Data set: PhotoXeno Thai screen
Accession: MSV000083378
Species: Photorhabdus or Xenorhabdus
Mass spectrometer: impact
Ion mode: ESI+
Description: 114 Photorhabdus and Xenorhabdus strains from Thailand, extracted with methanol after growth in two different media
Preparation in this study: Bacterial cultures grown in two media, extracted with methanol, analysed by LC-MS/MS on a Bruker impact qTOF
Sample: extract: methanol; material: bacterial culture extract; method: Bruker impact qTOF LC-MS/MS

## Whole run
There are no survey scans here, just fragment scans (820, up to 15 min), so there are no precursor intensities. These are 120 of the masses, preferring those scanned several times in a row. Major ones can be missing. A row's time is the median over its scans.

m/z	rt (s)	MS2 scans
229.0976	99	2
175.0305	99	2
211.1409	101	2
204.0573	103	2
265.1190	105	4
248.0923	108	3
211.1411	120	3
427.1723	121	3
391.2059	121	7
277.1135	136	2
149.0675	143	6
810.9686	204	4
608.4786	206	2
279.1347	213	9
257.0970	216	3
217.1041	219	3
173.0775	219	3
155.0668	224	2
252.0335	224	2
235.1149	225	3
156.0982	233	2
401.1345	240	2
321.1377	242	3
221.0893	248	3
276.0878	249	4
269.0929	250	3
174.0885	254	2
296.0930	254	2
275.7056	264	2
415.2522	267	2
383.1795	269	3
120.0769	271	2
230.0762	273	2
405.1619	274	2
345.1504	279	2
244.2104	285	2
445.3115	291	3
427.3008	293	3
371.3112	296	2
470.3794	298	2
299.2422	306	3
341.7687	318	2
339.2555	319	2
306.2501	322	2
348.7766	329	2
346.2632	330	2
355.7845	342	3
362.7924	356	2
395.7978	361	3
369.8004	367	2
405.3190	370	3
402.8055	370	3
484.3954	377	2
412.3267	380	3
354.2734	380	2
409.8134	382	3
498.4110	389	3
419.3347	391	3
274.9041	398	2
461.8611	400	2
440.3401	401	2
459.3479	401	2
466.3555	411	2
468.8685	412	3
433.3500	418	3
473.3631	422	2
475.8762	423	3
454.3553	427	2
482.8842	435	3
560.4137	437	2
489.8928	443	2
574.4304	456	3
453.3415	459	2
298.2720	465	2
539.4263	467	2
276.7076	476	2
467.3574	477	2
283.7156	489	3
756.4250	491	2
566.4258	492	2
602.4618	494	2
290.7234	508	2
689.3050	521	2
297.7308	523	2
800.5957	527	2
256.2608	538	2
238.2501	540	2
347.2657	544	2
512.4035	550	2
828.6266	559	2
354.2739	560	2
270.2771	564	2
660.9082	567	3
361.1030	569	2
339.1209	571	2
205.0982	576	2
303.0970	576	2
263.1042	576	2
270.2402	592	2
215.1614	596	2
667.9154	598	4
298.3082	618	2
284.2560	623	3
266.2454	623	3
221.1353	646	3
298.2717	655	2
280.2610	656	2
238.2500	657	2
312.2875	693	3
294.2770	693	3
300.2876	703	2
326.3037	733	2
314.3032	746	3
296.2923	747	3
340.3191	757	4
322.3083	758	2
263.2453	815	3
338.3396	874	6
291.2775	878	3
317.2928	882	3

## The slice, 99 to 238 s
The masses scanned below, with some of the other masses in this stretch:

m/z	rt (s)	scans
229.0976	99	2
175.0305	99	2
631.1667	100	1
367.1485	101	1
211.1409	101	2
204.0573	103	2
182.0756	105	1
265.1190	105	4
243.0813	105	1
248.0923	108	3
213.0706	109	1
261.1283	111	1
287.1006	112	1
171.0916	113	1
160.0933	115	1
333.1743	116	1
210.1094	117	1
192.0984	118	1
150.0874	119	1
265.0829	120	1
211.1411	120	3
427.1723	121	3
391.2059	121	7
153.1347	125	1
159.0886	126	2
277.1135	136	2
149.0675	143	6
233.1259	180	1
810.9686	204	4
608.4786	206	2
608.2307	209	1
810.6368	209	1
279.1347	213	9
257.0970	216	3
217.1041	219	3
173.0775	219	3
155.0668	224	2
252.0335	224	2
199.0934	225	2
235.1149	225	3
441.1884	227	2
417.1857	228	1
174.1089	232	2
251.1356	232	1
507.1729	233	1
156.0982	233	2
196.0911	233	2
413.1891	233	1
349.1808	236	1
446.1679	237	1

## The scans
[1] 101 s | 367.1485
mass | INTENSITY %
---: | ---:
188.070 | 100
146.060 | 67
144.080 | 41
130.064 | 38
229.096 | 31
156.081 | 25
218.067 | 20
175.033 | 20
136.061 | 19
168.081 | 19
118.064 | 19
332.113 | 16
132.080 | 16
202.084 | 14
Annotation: C17H22N2O7, [M+H]+: 1-beta-D-Glucopyranosyl-L-tryptophan or an isomer (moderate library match). NC(Cc1cn(C2OC(CO)C(O)C(O)C2O)c2ccccc12)C(=O)O. Class: Nucleosides, nucleotides, and analogues > Nucleoside and nucleotide analogues.
Peak formulas, by exact mass:
118.064 C8H8N+
130.064 C9H8N+
132.080 C9H10N+
144.080 C10H10N+
146.060 C9H8NO+
156.081 C11H10N+
168.081 C12H10N+ loss of C5H13NO7
188.070 C11H10NO2+ loss of C6H13NO5
202.084 C12H12NO2+ loss of C5H11NO5
229.096 C13H13N2O2+ loss of C4H10O5
332.113 C17H18NO6+ loss of H2O + NH3

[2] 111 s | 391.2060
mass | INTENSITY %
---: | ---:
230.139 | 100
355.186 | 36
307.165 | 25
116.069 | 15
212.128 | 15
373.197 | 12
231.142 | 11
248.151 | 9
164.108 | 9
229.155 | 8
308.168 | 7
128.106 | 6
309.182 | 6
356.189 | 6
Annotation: C17H31N2O8+; most likely C17H30N2O8 as [M+H]+. No structure assigned. Confidence 0.92. Likely class: Carboxylic acids and derivatives.
Peak formulas, by exact mass:
116.069 C5H10NO2+
128.106 C7H14NO+
164.108 C10H14NO+
212.128 C11H18NO3+ loss of C6H13NO5
230.139 C11H20NO4+ loss of C6H11NO4
307.165 C16H23N2O4+
309.182 C16H25N2O4+
355.186 C17H27N2O6+ loss of 2 H2O
373.197 C17H29N2O7+ loss of H2O
Possible structures for C17H30N2O8 [M+H]+ (probability):
CC(C)CC(NCC(=O)C(O)C(O)C(O)CO)C(=O)N1CCCC1C(=O)O (in silico): 0.17
CCC(C)C(NCC(=O)C(O)C(O)C(O)CO)C(=O)N1CCCC1C(=O)O (in silico): 0.03
other: 0.80

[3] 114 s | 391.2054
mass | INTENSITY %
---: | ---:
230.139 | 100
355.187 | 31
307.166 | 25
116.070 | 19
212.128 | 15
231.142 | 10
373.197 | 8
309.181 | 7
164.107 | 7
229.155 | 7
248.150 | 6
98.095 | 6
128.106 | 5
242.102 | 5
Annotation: C17H31N2O8+; most likely C17H30N2O8 as [M+H]+. No structure assigned. Confidence 0.93. Likely class: Carboxylic acids and derivatives.
Peak formulas, by exact mass:
98.095 C6H12N+
116.070 C5H10NO2+
128.106 C7H14NO+
164.107 C10H14NO+
212.128 C11H18NO3+ loss of C6H13NO5
229.155 C11H21N2O3+ loss of C6H10O5
230.139 C11H20NO4+ loss of C6H11NO4
242.102 C11H16NO5+ loss of C6H15NO3
307.166 C16H23N2O4+
309.181 C16H25N2O4+
355.187 C17H27N2O6+ loss of 2 H2O
373.197 C17H29N2O7+ loss of H2O
Possible structures for C17H30N2O8 [M+H]+ (probability):
CC(C)CC(NCC(=O)C(O)C(O)C(O)CO)C(=O)N1CCCC1C(=O)O (in silico): 0.17
CCC(C)C(NCC(=O)C(O)C(O)C(O)CO)C(=O)N1CCCC1C(=O)O (in silico): 0.03
other: 0.80

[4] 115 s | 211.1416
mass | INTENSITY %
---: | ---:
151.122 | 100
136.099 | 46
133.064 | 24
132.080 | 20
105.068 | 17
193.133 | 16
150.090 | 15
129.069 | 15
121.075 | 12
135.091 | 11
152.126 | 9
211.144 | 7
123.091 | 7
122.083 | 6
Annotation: C11H19N2O2+; most likely C11H18N2O2 as [M+H]+. No structure assigned. Confidence 0.97.
Peak formulas, by exact mass:
105.068 C8H9+ loss of C3H10N2O2
121.075 C7H9N2+ loss of C4H10O2
123.091 C7H11N2+ loss of C4H8O2
129.069 C10H9+
132.080 C9H10N+
133.064 C9H9O+
135.091 C8H11N2+ loss of C3H8O2
150.090 C9H12NO+ loss of C2H7NO
151.122 C9H15N2+ loss of C2H4O2
193.133 C11H17N2O+ loss of H2O
211.144 C11H19N2O2+ (precursor)

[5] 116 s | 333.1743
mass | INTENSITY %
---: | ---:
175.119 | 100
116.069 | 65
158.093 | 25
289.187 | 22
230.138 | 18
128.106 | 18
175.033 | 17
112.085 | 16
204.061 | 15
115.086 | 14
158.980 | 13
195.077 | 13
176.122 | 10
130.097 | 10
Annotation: Neutral losses: CO2 to 289.187. Low-mass fragments fit 116.069 C5H10NO2+, 115.086 C5H11N2O+.

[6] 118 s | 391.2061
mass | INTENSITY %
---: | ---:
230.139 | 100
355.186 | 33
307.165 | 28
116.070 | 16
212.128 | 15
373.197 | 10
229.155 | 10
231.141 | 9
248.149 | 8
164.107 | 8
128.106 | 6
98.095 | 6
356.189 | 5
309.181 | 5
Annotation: C17H31N2O8+; most likely C17H30N2O8 as [M+H]+. No structure assigned. Confidence 0.93. Likely class: Carboxylic acids and derivatives.
Peak formulas, by exact mass:
98.095 C6H12N+
116.070 C5H10NO2+
128.106 C7H14NO+
164.107 C10H14NO+
212.128 C11H18NO3+ loss of C6H13NO5
229.155 C11H21N2O3+ loss of C6H10O5
230.139 C11H20NO4+ loss of C6H11NO4
248.149 C11H22NO5+ loss of C6H9NO3
307.165 C16H23N2O4+
309.181 C16H25N2O4+
355.186 C17H27N2O6+ loss of 2 H2O
373.197 C17H29N2O7+ loss of H2O
Possible structures for C17H30N2O8 [M+H]+ (probability):
CC(C)CC(NCC(=O)C(O)C(O)C(O)CO)C(=O)N1CCCC1C(=O)O (in silico): 0.17
CCC(C)C(NCC(=O)C(O)C(O)C(O)CO)C(=O)N1CCCC1C(=O)O (in silico): 0.03
other: 0.80

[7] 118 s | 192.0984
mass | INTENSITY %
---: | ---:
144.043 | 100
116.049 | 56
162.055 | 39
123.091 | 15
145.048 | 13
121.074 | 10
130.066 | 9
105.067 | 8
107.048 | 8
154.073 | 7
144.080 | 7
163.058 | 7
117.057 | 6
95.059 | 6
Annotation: Best ion formula, uncertain: C11H14NO2+. This scan alone may not settle the call. Confidence 0.66.
Peak formulas, by exact mass:
105.067 C8H9+ loss of C3H5NO2
107.048 C7H7O+ loss of C4H7NO
116.049 C8H6N+ loss of C3H8O2
130.066 C9H8N+ loss of C2H6O2
144.043 C9H6NO+
144.080 C10H10N+ loss of CH4O2
162.055 C9H8NO2+ loss of C2H6

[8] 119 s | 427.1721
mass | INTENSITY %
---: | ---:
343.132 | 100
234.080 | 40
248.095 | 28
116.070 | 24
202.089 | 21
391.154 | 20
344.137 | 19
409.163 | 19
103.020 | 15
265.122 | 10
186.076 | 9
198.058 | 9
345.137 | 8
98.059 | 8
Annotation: Neutral losses: H2O to 409.163, 2 H2O to 391.154, C6H10O5 to 265.122. Low-mass fragments fit 116.070 C5H10NO2+.

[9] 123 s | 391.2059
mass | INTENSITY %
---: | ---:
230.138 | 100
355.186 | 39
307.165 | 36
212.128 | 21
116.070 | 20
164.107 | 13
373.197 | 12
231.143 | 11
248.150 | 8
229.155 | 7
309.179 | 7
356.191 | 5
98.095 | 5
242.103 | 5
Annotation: C17H31N2O8+; most likely C17H30N2O8 as [M+H]+. No structure assigned. Confidence 0.93.
Peak formulas, by exact mass:
98.095 C6H12N+
116.070 C5H10NO2+
164.107 C10H14NO+
212.128 C11H18NO3+ loss of C6H13NO5
229.155 C11H21N2O3+ loss of C6H10O5
230.138 C11H20NO4+ loss of C6H11NO4
242.103 C11H16NO5+ loss of C6H15NO3
248.150 C11H22NO5+ loss of C6H9NO3
307.165 C16H23N2O4+
309.179 C16H25N2O4+
355.186 C17H27N2O6+ loss of 2 H2O
373.197 C17H29N2O7+ loss of H2O
Possible structures for C17H30N2O8 [M+H]+ (probability):
CC(C)CC(NCC(=O)C(O)C(O)C(O)CO)C(=O)N1CCCC1C(=O)O (in silico): 0.17
CCC(C)C(NCC(=O)C(O)C(O)C(O)CO)C(=O)N1CCCC1C(=O)O (in silico): 0.03
other: 0.80

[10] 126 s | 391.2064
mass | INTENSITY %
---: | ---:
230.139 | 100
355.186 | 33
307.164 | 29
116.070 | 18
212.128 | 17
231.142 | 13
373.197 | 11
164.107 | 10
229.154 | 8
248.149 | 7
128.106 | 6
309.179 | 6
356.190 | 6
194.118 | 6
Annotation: C17H31N2O8+; most likely C17H30N2O8 as [M+H]+. No structure assigned. Confidence 0.94. Likely class: Carboxylic acids and derivatives.
Peak formulas, by exact mass:
116.070 C5H10NO2+
128.106 C7H14NO+
164.107 C10H14NO+
194.118 C11H16NO2+ loss of C6H15NO6
212.128 C11H18NO3+ loss of C6H13NO5
229.154 C11H21N2O3+ loss of C6H10O5
230.139 C11H20NO4+ loss of C6H11NO4
248.149 C11H22NO5+ loss of C6H9NO3
307.164 C16H23N2O4+
309.179 C16H25N2O4+
355.186 C17H27N2O6+ loss of 2 H2O
373.197 C17H29N2O7+ loss of H2O
Possible structures for C17H30N2O8 [M+H]+ (probability):
CC(C)CC(NCC(=O)C(O)C(O)C(O)CO)C(=O)N1CCCC1C(=O)O (in silico): 0.17
CCC(C)C(NCC(=O)C(O)C(O)C(O)CO)C(=O)N1CCCC1C(=O)O (in silico): 0.03
other: 0.80

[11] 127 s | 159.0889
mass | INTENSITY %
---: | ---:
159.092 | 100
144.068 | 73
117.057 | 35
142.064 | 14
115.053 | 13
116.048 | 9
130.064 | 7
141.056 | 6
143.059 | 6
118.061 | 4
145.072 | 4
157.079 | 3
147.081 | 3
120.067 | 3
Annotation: C10H11N2+; most likely C10H10N2 as [M+H]+. No structure assigned. Confidence 0.88.
Peak formulas, by exact mass:
115.053 C9H7+ loss of CH4N2
116.048 C8H6N+ loss of C2H5N
130.064 C9H8N+ loss of CH3N
142.064 C10H8N+ loss of NH3
143.059 C9H7N2+ loss of CH4
159.092 C10H11N2+ (precursor)

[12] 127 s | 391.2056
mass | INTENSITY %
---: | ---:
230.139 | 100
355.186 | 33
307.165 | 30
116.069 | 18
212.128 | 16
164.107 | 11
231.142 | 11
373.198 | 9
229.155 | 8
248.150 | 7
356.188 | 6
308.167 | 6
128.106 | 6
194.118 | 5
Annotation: C17H31N2O8+; most likely C17H30N2O8 as [M+H]+. No structure assigned. Confidence 0.94. Likely class: Carboxylic acids and derivatives.
Peak formulas, by exact mass:
116.069 C5H10NO2+
128.106 C7H14NO+
164.107 C10H14NO+
194.118 C11H16NO2+ loss of C6H15NO6
212.128 C11H18NO3+ loss of C6H13NO5
229.155 C11H21N2O3+ loss of C6H10O5
230.139 C11H20NO4+ loss of C6H11NO4
307.165 C16H23N2O4+
355.186 C17H27N2O6+ loss of 2 H2O
373.198 C17H29N2O7+ loss of H2O
Possible structures for C17H30N2O8 [M+H]+ (probability):
CC(C)CC(NCC(=O)C(O)C(O)C(O)CO)C(=O)N1CCCC1C(=O)O (in silico): 0.17
CCC(C)C(NCC(=O)C(O)C(O)C(O)CO)C(=O)N1CCCC1C(=O)O (in silico): 0.03
other: 0.80

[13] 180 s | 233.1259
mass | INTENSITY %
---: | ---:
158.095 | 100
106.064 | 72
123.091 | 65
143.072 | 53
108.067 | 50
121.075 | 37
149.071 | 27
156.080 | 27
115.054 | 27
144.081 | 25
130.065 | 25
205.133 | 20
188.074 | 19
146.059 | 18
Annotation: Best ion formula, uncertain: C13H17N2O2+. Confidence 0.60.
Peak formulas, by exact mass:
106.064 C7H8N+ loss of C6H9NO2
115.054 C9H7+ loss of C4H10N2O2
121.075 C7H9N2+ loss of C6H8O2
123.091 C7H11N2+ loss of C6H6O2
130.065 C9H8N+ loss of C4H9NO2
144.081 C10H10N+ loss of C3H7NO2
146.059 C9H8NO+ loss of C4H9NO
149.071 C8H9N2O+ loss of C5H8O
156.080 C11H10N+ loss of C2H7NO2
158.095 C11H12N+ loss of C2H5NO2
205.133 C12H17N2O+ loss of CO

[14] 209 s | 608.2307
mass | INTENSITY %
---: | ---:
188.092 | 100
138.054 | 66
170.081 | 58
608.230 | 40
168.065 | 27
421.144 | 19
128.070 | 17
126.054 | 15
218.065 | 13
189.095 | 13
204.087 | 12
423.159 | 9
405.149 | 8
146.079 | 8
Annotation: The ion is C24H38N3O15+. Confidence 0.95.
Peak formulas, by exact mass:
126.054 C6H8NO2+
128.070 C6H10NO2+
138.054 C7H8NO2+
146.079 C6H12NO3+
168.065 C8H10NO3+
170.081 C8H12NO3+
188.092 C8H14NO4+
204.087 C8H14NO5+
218.065 C8H12NO6+
405.149 C16H25N2O10+
608.230 C24H38N3O15+ (precursor)

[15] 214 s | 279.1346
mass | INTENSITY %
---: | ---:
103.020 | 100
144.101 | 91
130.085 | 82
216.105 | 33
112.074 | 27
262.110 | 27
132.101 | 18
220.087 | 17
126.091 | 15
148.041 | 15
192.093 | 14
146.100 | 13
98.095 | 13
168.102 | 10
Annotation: Neutral losses: NH3 to 262.110. Ranked ion formulas (unconfirmed): C11H23N2O4S+ 0.65. If right, neutral C11H22N2O4S, [M+H]+. Assuming C11H23N2O4S+: fragments: 262.110 C11H20NO4S+, 216.105 C10H18NO2S+, 168.102 C9H14NO2+, 148.041 C5H10NO2S+, 146.100 C7H16NS+, 144.101 C7H14NO2+, 132.101 C6H14NO2+, 130.085 C6H12NO2+, 126.091 C7H12NO+, 112.074 C6H10NO+, 103.020 C4H7OS+, 98.095 C6H12N+.

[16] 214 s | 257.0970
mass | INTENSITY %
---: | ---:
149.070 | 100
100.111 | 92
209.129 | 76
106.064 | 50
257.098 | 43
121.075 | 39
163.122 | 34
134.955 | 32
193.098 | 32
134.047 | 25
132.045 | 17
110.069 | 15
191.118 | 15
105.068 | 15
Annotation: Low-mass fragments fit 100.111 C6H14N+.

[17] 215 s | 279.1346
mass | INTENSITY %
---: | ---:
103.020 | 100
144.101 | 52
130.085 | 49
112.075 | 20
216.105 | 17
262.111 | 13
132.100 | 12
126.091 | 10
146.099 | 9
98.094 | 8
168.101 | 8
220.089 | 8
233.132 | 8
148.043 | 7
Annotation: Ranked ion formulas (unconfirmed): C11H23N2O4S+ 0.70. If right, neutral C11H22N2O4S, [M+H]+. Assuming C11H23N2O4S+: assigned product ions: 262.111 C11H20NO4S+, 233.132 C10H21N2O2S+, 216.105 C10H18NO2S+, 168.101 C9H14NO2+, 148.043 C5H10NO2S+, 146.099 C7H16NS+, 144.101 C7H14NO2+, 132.100 C6H14NO2+, 130.085 C6H12NO2+, 126.091 C7H12NO+, 112.075 C6H10NO+, 103.020 C4H7OS+, 98.094 C6H12N+.

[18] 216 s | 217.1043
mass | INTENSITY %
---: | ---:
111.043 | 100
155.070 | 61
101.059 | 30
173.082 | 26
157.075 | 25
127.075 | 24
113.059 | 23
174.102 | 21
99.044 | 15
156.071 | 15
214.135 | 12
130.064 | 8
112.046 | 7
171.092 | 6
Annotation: Ranked ion formulas (unconfirmed): C10H17O5+ 0.39. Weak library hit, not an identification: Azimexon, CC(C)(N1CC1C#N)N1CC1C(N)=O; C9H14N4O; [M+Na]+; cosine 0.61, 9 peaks.

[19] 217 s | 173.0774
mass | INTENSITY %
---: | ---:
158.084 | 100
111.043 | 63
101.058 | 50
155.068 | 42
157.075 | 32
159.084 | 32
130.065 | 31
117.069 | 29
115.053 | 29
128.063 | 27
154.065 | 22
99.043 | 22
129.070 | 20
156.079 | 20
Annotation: Neutral losses: H2O to 155.068.

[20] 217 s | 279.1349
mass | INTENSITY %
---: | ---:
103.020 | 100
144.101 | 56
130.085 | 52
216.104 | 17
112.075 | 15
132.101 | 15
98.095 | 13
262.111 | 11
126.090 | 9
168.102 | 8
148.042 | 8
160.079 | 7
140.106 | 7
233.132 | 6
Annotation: Neutral losses: NH3 to 262.111. Ranked ion formulas (unconfirmed): C11H23N2O4S+ 0.71. If right, neutral C11H22N2O4S, [M+H]+. Assuming C11H23N2O4S+: fragments: 262.111 C11H20NO4S+, 233.132 C10H21N2O2S+, 216.104 C10H18NO2S+, 168.102 C9H14NO2+, 160.079 C7H14NOS+, 148.042 C5H10NO2S+, 144.101 C7H14NO2+, 140.106 C8H14NO+, 132.101 C6H14NO2+, 130.085 C6H12NO2+, 126.090 C7H12NO+, 112.075 C6H10NO+, 103.020 C4H7OS+, 98.095 C6H12N+.

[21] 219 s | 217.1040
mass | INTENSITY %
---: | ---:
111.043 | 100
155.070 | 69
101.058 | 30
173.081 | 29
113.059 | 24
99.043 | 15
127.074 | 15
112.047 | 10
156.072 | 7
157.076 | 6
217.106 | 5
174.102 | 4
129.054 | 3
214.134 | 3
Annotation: Precursor ion composition C9H14N4NaO+; no structure assigned.

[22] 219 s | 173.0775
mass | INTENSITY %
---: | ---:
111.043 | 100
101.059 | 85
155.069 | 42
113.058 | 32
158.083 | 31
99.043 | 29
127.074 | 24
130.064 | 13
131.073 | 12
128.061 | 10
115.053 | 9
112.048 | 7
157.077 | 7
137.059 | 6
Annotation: C8H13O4+; most likely C8H12O4 as [M+H]+. No structure assigned. Confidence 0.88.
Peak formulas, by exact mass:
99.043 C5H7O2+ loss of C3H6O2
101.059 C5H9O2+ loss of C3H4O2
111.043 C6H7O2+ loss of C2H6O2
113.058 C6H9O2+ loss of C2H4O2
127.074 C7H11O2+ loss of CH2O2
137.059 C8H9O2+ loss of 2 H2O
155.069 C8H11O3+ loss of H2O

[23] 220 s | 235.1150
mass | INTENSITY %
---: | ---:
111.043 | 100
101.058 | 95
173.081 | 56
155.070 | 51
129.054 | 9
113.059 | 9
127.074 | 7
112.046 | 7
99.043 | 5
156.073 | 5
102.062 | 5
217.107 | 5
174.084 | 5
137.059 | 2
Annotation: Best ion formula, uncertain: C9H16N4NaO2+. Another ion of the same compound would help confirm this. Confidence 0.68.
Peak formulas, by exact mass:
101.058 C5H9O2+ loss of C4H7N4Na
111.043 C6H7O2+ loss of C3H9N4Na
113.059 C6H9O2+ loss of C3H7N4Na
127.074 C7H11O2+ loss of C2H5N4Na

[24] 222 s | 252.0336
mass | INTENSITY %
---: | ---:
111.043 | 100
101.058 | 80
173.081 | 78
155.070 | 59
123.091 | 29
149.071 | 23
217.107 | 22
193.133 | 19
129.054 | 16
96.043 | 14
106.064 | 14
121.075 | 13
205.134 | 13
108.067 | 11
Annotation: Ranked ion formulas (unconfirmed): C8H14NO4S2+ 0.18.

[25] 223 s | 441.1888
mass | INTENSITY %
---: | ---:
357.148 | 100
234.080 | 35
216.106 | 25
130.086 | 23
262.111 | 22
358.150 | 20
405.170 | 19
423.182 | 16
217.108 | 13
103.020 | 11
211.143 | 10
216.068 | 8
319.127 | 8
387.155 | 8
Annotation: Best ion formula, uncertain: C17H33N2O9S+. Confidence 0.82.
Peak formulas, by exact mass:
103.020 C4H7OS+
130.086 C6H12NO2+
211.143 C11H19N2O2+
216.106 C10H18NO2S+
234.080 C9H16NO4S+
357.148 C16H25N2O5S+
387.155 C17H27N2O6S+ loss of 3 H2O
405.170 C17H29N2O7S+ loss of 2 H2O
423.182 C17H31N2O8S+ loss of H2O

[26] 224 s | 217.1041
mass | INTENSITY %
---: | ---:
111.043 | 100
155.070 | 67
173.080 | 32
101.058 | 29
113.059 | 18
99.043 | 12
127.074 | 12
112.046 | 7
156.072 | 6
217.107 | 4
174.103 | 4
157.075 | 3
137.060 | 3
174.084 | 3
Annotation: Best ion formula, uncertain: C9H14N4NaO+. This scan alone may not settle the call. Confidence 0.70.

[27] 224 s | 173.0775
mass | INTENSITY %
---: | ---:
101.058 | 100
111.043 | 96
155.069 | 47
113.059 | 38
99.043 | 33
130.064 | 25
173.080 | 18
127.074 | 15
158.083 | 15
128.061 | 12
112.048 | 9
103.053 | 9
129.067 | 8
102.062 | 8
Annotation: C8H13O4+; most likely C8H12O4 as [M+H]+. No structure assigned. Confidence 0.88.
Peak formulas, by exact mass:
99.043 C5H7O2+ loss of C3H6O2
101.058 C5H9O2+ loss of C3H4O2
111.043 C6H7O2+ loss of C2H6O2
113.059 C6H9O2+ loss of C2H4O2
127.074 C7H11O2+ loss of CH2O2
155.069 C8H11O3+ loss of H2O
173.080 C8H13O4+ (precursor)

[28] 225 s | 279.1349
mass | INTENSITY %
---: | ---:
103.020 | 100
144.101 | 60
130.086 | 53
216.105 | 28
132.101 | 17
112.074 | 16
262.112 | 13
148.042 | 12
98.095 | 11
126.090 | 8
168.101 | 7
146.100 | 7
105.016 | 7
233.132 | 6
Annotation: Ranked ion formulas (unconfirmed): C11H23N2O4S+ 0.73. If right, neutral C11H22N2O4S, [M+H]+. Assuming C11H23N2O4S+: fragment formulas: 262.112 C11H20NO4S+, 233.132 C10H21N2O2S+, 216.105 C10H18NO2S+, 168.101 C9H14NO2+, 148.042 C5H10NO2S+, 146.100 C7H16NS+, 144.101 C7H14NO2+, 132.101 C6H14NO2+, 130.086 C6H12NO2+, 126.090 C7H12NO+, 112.074 C6H10NO+, 105.016 C3H5O4+, 103.020 C4H7OS+, 98.095 C6H12N+.

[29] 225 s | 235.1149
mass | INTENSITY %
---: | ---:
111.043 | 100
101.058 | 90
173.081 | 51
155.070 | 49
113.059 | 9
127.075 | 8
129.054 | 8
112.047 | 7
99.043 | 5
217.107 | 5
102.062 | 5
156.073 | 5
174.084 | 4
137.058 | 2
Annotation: Best ion formula, uncertain: C9H16N4NaO2+. Another ion of the same compound would help confirm this. Confidence 0.70.
Peak formulas, by exact mass:
101.058 C5H9O2+ loss of C4H7N4Na
111.043 C6H7O2+ loss of C3H9N4Na
113.059 C6H9O2+ loss of C3H7N4Na
127.075 C7H11O2+ loss of C2H5N4Na
217.107 C9H14N4NaO+ loss of H2O

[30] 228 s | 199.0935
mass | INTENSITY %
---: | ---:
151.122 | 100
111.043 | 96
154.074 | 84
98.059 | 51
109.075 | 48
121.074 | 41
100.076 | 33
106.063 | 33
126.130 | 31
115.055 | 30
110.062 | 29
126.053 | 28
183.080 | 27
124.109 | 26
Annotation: Best ion formula, uncertain: C9H12N4Na+. Another ion of the same compound would help confirm this. Much of the strong signal is not assigned to this ion.

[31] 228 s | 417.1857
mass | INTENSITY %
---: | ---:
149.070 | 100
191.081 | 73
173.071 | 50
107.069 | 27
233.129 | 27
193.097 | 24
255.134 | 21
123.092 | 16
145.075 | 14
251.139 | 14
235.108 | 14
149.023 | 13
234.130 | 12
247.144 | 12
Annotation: Best ion formula, uncertain: C18H29N2O9+. This scan alone may not settle the call. Confidence 0.73.
Peak formulas, by exact mass:
107.069 C4H11O3+
123.092 C7H11N2+
145.075 C9H9N2+
149.023 C8H5O3+
149.070 C8H9N2O+
173.071 C10H9N2O+
191.081 C10H11N2O2+
193.097 C10H13N2O2+
233.129 C13H17N2O2+ loss of C5H12O7
247.144 C14H19N2O2+ loss of C4H10O7
251.139 C13H19N2O3+ loss of C5H10O6

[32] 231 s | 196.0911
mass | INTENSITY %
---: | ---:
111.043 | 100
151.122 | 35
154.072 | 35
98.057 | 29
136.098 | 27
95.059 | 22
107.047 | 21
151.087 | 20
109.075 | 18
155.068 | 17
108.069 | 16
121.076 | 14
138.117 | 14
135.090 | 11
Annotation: Best ion formula, uncertain: C8H15NNaO3+. Another ion of the same compound would help confirm this. Much of the strong signal is not assigned to this ion.

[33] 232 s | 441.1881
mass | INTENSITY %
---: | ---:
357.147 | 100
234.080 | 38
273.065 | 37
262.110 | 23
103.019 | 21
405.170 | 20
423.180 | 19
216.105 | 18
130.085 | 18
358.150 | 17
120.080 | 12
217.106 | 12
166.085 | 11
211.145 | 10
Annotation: Best ion formula, uncertain: C17H33N2O9S+. Confidence 0.82.
Peak formulas, by exact mass:
103.019 C4H7OS+
120.080 C8H10N+
130.085 C6H12NO2+
166.085 C9H12NO2+
216.105 C10H18NO2S+
234.080 C9H16NO4S+
262.110 C11H20NO4S+ loss of C6H13NO5
273.065 C8H17O8S+ loss of C9H16N2O
357.147 C16H25N2O5S+
405.170 C17H29N2O7S+ loss of 2 H2O
423.180 C17H31N2O8S+ loss of H2O

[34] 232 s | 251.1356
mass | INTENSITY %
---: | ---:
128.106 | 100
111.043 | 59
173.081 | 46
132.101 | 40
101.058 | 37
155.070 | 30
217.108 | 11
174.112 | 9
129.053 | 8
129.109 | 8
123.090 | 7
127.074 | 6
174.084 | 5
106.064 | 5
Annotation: Ranked ion formulas (unconfirmed): C13H19N2O3+ 0.59. If right, neutral C13H18N2O3, [M+H]+. Assuming C13H19N2O3+: assigned product ions: 174.112 C8H16NO3+, 155.070 C8H11O3+, 132.101 C6H14NO2+, 129.053 C6H9O3+, 128.106 C7H14NO+, 127.074 C7H11O2+, 123.090 C7H11N2+, 111.043 C6H7O2+, 106.064 C7H8N+, 101.058 C5H9O2+.

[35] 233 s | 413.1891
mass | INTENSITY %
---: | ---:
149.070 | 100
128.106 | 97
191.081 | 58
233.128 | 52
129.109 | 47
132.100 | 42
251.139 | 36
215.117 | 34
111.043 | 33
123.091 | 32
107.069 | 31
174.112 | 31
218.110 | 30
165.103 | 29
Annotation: Neutral losses: C6H10O5 to 251.139, C6H12O6 to 233.128. Low-mass fragments fit 107.069 C4H11O3+. Ranked ion formulas (unconfirmed): C19H29N2O8+ 0.24.

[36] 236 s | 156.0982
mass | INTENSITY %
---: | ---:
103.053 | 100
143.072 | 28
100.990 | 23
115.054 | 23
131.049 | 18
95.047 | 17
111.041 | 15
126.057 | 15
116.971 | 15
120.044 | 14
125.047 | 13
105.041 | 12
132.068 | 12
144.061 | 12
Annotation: Neutral losses: C2H7N to 111.041.

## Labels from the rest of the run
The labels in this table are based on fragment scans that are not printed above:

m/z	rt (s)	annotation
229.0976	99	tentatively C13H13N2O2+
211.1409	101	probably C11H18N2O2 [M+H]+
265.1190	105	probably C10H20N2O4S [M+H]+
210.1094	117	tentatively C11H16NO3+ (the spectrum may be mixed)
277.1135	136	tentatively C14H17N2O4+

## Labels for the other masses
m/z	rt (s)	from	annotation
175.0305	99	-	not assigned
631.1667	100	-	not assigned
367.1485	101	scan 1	tentatively 1-beta-D-Glucopyranosyl-L-tryptophan or an isomer, C17H22N2O7 [M+H]+
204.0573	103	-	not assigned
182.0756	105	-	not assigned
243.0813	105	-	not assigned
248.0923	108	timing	probably [M+H-NH3]+ of the molecule that gives 265.1190 (C10H20N2O4S)
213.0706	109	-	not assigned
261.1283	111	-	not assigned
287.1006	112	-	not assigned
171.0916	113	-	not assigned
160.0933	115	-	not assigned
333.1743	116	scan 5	not assigned
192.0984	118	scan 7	tentatively C11H14NO2+
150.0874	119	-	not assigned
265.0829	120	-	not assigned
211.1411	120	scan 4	probably C11H18N2O2 [M+H]+
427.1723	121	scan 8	not assigned
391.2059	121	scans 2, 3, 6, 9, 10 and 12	probably C17H30N2O8 [M+H]+
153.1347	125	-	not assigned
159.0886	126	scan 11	probably C10H10N2 [M+H]+
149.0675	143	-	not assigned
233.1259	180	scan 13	tentatively C13H17N2O2+
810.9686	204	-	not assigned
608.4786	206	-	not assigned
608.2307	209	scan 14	C24H38N3O15+
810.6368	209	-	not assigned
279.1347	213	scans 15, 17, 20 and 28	not assigned
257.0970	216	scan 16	not assigned
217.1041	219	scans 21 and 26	C9H14N4NaO+
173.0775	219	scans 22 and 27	probably C8H12O4 [M+H]+
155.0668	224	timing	probably [M+H-H2O]+ of the molecule that gives 173.0775 (C8H12O4)
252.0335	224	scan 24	not assigned
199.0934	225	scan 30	tentatively C9H12N4Na+ (the spectrum may be mixed)
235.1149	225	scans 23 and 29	tentatively C9H16N4NaO2+
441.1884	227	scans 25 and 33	tentatively C17H33N2O9S+
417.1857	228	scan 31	tentatively C18H29N2O9+
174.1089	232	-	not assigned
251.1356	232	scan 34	not assigned
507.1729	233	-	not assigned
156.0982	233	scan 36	not assigned
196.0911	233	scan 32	tentatively C8H15NNaO3+ (the spectrum may be mixed)
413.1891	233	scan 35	not assigned
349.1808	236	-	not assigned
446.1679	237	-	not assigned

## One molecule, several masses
- At 105 s, 2 masses probably come from one molecule, C10H20N2O4S: 265.1190 [M+H]+ and 248.0923 [M+H-NH3]+.
- At 219 s, 2 masses probably come from one molecule, C8H12O4: 173.0775 [M+H]+ and 155.0668 [M+H-H2O]+.